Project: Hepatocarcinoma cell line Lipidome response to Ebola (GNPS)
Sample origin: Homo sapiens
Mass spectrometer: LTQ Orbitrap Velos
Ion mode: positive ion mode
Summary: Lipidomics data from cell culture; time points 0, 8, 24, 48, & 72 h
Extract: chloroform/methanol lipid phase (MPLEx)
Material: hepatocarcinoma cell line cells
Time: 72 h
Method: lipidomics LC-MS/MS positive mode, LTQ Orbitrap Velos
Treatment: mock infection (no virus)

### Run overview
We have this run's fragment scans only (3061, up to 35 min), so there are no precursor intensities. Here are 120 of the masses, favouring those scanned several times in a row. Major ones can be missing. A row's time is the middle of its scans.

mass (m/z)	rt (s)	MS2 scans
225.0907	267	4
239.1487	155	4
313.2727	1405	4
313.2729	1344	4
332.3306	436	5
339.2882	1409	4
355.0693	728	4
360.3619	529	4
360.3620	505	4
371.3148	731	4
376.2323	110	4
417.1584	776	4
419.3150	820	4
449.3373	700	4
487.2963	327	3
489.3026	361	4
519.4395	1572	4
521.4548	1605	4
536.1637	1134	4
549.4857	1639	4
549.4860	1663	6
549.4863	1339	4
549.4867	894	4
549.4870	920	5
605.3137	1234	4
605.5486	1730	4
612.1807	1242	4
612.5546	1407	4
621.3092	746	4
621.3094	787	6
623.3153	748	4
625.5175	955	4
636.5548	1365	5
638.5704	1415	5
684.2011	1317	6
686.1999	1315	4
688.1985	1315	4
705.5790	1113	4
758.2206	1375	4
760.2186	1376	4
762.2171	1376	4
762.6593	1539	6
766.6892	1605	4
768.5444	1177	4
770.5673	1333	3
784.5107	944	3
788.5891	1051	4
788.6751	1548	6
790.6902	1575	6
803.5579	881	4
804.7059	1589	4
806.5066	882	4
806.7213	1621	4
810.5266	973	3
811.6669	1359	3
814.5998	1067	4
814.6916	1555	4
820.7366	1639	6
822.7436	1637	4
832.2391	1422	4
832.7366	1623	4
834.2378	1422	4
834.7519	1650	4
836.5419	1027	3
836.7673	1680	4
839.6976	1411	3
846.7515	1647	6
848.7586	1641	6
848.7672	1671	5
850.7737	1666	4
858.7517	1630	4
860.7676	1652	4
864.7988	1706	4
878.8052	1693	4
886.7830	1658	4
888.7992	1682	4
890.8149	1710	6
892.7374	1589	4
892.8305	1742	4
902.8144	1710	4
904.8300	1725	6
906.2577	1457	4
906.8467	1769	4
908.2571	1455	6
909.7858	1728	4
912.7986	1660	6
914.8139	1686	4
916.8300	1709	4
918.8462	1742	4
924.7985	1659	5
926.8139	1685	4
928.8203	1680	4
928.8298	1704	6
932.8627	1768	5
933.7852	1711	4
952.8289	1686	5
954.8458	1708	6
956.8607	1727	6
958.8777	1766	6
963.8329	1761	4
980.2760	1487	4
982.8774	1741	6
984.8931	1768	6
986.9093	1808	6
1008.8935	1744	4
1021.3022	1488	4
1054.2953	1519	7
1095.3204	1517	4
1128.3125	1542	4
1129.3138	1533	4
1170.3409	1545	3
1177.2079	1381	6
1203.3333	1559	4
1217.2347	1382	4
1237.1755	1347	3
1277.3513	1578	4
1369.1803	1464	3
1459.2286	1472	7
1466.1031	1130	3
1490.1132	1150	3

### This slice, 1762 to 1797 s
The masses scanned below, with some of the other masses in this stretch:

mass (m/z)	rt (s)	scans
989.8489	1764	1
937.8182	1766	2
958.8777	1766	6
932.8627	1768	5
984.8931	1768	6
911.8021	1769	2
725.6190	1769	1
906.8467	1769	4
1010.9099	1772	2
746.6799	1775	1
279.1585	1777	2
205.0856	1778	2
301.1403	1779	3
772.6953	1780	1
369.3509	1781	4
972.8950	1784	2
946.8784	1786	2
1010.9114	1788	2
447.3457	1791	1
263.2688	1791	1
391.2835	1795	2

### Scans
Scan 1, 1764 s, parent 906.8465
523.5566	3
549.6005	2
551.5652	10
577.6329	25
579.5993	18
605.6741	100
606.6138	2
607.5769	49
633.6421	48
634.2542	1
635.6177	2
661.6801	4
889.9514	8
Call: Tentative composition C57H112NO6+. A better scan would help confirm this.

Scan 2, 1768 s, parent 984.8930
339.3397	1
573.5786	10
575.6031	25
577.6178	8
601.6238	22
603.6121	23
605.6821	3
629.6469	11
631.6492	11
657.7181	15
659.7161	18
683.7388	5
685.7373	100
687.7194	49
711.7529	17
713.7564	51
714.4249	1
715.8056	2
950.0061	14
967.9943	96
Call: Tentative composition C63H118NO6+.

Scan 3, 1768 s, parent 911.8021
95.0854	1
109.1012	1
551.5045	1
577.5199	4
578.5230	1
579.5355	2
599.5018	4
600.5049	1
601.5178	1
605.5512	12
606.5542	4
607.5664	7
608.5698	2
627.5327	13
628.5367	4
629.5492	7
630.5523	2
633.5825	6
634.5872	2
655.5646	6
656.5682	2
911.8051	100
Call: Likely formula C57H108O6 ([M+Na]+, ion C57H108NaO6+). (p = 0.87). Class: Glycerolipids.
Fragment ions:
- 95.0854 C7H11+
- 109.1012 C8H13+
- 551.5045 C35H67O4+
- 577.5199 C37H69O4+
- 579.5355 C37H71O4+
- 599.5018 C37H68NaO4+
- 605.5512 C39H73O4+
- 607.5664 C39H75O4+
- 627.5327 C39H72NaO4+
- 633.5825 C41H77O4+
- 655.5646 C41H76NaO4+
- 911.8051 C57H108NaO6+ (precursor)

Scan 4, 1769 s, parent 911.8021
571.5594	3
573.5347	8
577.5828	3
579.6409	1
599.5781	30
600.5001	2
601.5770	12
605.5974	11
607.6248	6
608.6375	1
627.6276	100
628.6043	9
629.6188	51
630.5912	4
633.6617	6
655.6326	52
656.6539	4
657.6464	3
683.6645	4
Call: Likely formula C57H108O6 ([M+Na]+, ion C57H108NaO6+). A better scan would help confirm this. (p = 0.81).
Fragment ions:
- 599.5781 C41H75O2+
- 601.5770 C37H77O5+
- 627.6276 C40H83O4+
- 629.6188 C41H82NaO2+

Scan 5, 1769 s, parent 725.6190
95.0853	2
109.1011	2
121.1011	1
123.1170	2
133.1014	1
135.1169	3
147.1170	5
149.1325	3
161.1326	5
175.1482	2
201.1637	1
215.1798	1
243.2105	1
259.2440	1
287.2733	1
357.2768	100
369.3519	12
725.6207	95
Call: A weak lead: CE 22:3, C49H82O2, [M+Na]+. (p = 0.76).
Fragment ions:
- 147.1170 C11H15+
- 161.1326 C12H17+
- 357.2768 C22H38NaO2+
- 369.3519 C27H45+
- 725.6207 C49H82NaO2+ (precursor)

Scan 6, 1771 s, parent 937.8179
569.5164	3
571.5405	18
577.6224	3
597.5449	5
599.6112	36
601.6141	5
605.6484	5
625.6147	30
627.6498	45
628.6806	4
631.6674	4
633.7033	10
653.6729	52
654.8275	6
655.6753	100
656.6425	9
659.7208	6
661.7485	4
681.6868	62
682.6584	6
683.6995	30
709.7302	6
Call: Likely formula C59H110O6 ([M+Na]+, ion C59H110NaO6+). (p = 0.87). Class: Glycerolipids. A better scan would help confirm this.
Fragment ions:
- 571.5405 C37H72NaO2+
- 597.5449 C37H73O5+
- 625.6147 C40H81O4+
- 655.6753 C46H87O+
- 681.6868 C46H90NaO+

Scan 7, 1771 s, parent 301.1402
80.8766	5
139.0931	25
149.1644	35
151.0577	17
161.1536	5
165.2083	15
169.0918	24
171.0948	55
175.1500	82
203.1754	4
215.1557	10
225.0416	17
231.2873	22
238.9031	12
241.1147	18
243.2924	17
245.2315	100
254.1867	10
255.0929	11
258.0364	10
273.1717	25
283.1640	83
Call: Tentative composition C16H22NaO4+. A better scan would help confirm this. Much of the strong signal is not assigned to this ion.

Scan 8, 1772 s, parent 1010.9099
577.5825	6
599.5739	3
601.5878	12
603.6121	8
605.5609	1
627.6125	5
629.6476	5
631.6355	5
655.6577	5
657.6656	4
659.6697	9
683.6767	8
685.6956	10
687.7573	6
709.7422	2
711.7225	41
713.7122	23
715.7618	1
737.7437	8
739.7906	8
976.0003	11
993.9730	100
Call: Ion formula C65H120NO6+; adduct and structure open. A better scan would help confirm this. Much of the strong signal is not assigned to this ion.

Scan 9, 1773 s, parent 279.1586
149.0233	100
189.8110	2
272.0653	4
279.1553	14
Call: Likely formula C16H22O4 ([M+H]+, ion C16H23O4+). (p = 0.77). Class: Benzene and substituted derivatives.
Fragment ions:
- 149.0233 C8H5O3+
Structure candidates for C16H22O4 [M+H]+, most likely first:
- Dibutyl phthalate, CCCCOC(=O)c1ccccc1C(=O)OCCCC 27%
- Octyl hydrogen phthalate, CCCCCCCCOC(=O)c1ccccc1C(=O)O 6%
- Diisobutyl phthalate, CC(C)COC(=O)c1ccccc1C(=O)OCC(C)C 6%
- not listed 61%

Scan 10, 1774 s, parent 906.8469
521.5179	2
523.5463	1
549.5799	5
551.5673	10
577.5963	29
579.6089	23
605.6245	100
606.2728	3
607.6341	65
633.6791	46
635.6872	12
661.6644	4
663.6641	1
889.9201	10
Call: Appears at about the same time as scan 3, and together they fit one molecule, C57H108O6, as [M+Na]+ there and [M+NH4]+ here. The ion is then C57H112NO6+.
Fragment ions:
- 579.6089 C39H79O2+
- 605.6245 C41H81O2+

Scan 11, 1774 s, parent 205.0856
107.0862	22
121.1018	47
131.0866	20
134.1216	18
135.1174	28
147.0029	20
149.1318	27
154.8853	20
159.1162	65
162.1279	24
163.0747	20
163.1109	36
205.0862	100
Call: Tentative composition C12H13O3+. A better scan would help confirm this.

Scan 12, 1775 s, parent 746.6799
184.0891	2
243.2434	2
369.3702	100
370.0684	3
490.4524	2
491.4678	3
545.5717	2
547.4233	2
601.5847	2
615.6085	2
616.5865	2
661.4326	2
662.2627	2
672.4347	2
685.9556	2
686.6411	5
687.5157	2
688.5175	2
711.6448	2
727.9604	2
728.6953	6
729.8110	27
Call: Tentative composition C51H88NO2+. A better scan would help confirm this.

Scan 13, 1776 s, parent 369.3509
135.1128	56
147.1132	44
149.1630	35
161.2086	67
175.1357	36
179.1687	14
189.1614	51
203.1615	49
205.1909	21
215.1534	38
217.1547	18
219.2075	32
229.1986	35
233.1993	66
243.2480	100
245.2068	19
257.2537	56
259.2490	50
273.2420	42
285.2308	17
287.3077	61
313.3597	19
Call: Ion formula C27H45+; adduct and structure open. A better scan would help confirm this. Much of the strong signal is not assigned to this ion.

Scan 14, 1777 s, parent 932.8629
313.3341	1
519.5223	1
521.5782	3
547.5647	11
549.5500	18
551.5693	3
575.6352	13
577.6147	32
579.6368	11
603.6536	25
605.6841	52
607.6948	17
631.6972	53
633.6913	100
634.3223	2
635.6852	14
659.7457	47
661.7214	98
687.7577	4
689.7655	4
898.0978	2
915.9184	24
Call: Appears at about the same time as scan 6, and the two masses fit one molecule, C59H110O6, as [M+Na]+ there and [M+NH4]+ here. That would make the ion C59H114NO6+.
Fragment ions:
- 633.6913 C44H89O+
- 661.7214 C46H93O+

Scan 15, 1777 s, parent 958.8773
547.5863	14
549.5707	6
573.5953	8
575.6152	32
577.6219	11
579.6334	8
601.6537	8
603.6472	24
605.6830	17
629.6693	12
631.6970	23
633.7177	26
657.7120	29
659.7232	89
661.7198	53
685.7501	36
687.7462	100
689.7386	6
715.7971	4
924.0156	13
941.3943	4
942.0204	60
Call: Tentative composition C61H116NO6+.

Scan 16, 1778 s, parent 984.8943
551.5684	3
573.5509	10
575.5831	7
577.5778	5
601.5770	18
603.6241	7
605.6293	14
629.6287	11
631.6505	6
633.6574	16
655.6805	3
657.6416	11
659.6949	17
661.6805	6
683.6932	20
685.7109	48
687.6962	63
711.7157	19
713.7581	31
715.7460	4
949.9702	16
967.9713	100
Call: Ion formula C63H118NO6+; adduct and structure open. A better scan would help confirm this.

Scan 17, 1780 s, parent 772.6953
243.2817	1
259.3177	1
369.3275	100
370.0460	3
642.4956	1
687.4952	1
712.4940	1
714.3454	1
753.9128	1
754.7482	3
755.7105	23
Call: Tentative composition C53H90NO2+. A better scan would help confirm this. Much of the strong signal is not assigned to this ion.

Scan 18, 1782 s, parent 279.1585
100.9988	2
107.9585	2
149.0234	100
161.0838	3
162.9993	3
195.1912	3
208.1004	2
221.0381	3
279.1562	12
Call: Likely formula C16H22O4 ([M+H]+, ion C16H23O4+). (p = 0.89). Class: Benzene and substituted derivatives.
Fragment ions:
- 149.0234 C8H5O3+
- 279.1562 C16H23O4+ (precursor)
Structure candidates for C16H22O4 [M+H]+, most likely first:
- Dibutyl phthalate, CCCCOC(=O)c1ccccc1C(=O)OCCCC 29%
- Diisobutyl phthalate, CC(C)COC(=O)c1ccccc1C(=O)OCC(C)C 8%
- Octyl hydrogen phthalate, CCCCCCCCOC(=O)c1ccccc1C(=O)O 7%
- MEHP, CCCCC(CC)COC(=O)c1ccccc1C(=O)O 6%
- not listed 50%

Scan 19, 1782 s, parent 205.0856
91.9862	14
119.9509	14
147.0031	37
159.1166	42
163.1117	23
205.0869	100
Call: Tentative composition C12H13O3+. A better scan would help confirm this.

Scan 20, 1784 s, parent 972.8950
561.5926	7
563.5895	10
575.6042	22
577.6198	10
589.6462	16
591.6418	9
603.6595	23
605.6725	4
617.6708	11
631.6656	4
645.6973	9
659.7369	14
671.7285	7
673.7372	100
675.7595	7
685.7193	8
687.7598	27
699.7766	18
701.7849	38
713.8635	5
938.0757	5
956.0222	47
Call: Tentative composition C62H118NO6+. A better scan would help confirm this.

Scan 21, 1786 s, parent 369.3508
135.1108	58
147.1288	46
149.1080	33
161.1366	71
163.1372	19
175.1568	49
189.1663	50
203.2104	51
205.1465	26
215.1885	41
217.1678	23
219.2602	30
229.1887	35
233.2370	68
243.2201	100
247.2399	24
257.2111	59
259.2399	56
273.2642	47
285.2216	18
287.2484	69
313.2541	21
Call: Tentative composition C27H45+. A better scan would help confirm this. Much of the strong signal is not assigned to this ion.

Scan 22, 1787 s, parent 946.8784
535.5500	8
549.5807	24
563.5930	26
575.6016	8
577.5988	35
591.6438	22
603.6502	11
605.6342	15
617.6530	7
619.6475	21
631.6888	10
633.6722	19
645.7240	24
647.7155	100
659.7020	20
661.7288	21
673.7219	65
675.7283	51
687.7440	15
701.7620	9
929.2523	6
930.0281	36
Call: Tentative composition C60H116NO6+.

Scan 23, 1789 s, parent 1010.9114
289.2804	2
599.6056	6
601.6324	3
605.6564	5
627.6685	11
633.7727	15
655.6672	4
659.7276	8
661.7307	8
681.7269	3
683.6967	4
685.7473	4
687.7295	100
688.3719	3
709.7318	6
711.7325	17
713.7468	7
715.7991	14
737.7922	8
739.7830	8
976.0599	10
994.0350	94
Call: Tentative composition C65H120NO6+. A better scan would help confirm this.

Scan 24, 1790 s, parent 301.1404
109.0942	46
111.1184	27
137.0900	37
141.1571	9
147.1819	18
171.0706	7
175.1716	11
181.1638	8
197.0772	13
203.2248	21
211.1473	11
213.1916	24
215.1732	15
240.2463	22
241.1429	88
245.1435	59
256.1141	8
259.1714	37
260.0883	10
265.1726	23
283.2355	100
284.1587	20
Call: Tentative composition C16H22NaO4+. Much of the strong signal is not assigned to this ion.

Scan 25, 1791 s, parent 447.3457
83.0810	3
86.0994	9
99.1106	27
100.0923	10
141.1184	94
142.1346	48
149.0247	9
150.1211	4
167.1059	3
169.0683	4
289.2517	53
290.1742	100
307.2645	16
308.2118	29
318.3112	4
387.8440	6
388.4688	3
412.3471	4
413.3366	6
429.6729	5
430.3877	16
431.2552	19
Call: Tentative composition C28H47O4+. Much of the strong signal is not assigned to this ion.

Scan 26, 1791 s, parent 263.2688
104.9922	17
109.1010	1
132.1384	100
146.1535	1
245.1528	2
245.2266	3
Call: Tentative composition C14H35N2O2+. (p = 0.74).
Fragment ions:
- 132.1384 C7H18NO+

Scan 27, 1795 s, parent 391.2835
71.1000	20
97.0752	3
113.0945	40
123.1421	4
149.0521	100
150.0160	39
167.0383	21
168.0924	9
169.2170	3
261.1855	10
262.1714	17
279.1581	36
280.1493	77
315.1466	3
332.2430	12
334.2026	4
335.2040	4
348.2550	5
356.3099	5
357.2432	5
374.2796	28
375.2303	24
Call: Tentative composition C24H39O4+. Much of the strong signal is not assigned to this ion.

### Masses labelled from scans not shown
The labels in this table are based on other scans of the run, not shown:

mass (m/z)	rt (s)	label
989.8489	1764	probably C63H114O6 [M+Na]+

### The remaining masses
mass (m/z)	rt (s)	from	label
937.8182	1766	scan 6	probably C59H110O6 [M+Na]+
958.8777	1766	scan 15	tentatively C61H116NO6+
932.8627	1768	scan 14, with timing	probably [M+NH4]+ of the molecule that gives 937.8182 (C59H110O6)
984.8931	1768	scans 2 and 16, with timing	probably [M+NH4]+ of the molecule that gives 989.8489 (C63H114O6)
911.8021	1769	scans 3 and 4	probably C57H108O6 [M+Na]+
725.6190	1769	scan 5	tentatively CE 22:3, C49H82O2 [M+Na]+
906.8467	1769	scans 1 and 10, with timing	probably [M+NH4]+ of the molecule that gives 911.8021 (C57H108O6)
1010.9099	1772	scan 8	probably C65H120NO6+ (the spectrum may be mixed)
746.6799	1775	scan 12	tentatively C51H88NO2+
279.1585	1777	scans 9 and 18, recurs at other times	probably C16H22O4 [M+H]+ (perhaps background, or a peak's tail)
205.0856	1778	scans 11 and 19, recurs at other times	tentatively C12H13O3+ (perhaps background, or a peak's tail)
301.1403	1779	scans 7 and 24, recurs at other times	tentatively C16H22NaO4+ (the spectrum may be mixed) (perhaps background, or a peak's tail)
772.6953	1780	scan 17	tentatively C53H90NO2+ (the spectrum may be mixed)
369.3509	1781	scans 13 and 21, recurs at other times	probably C27H45+ (the spectrum may be mixed) (perhaps background, or a peak's tail)
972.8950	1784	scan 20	tentatively C62H118NO6+
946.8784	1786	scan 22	tentatively C60H116NO6+
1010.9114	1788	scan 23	tentatively C65H120NO6+
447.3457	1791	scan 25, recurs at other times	tentatively C28H47O4+ (the spectrum may be mixed) (perhaps background, or a peak's tail)
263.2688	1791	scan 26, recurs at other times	tentatively C14H35N2O2+ (perhaps background, or a peak's tail)
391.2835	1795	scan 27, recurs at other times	tentatively C24H39O4+ (the spectrum may be mixed) (perhaps background, or a peak's tail)

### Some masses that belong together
- At 1764 s, 2 masses probably come from one molecule, C63H114O6: 989.8489 [M+Na]+ and 984.8931 [M+NH4]+.
- At 1766 s, 2 masses probably come from one molecule, C59H110O6: 937.8182 [M+Na]+ and 932.8627 [M+NH4]+.
- At 1769 s, 2 masses probably come from one molecule, C57H108O6: 911.8021 [M+Na]+ and 906.8467 [M+NH4]+.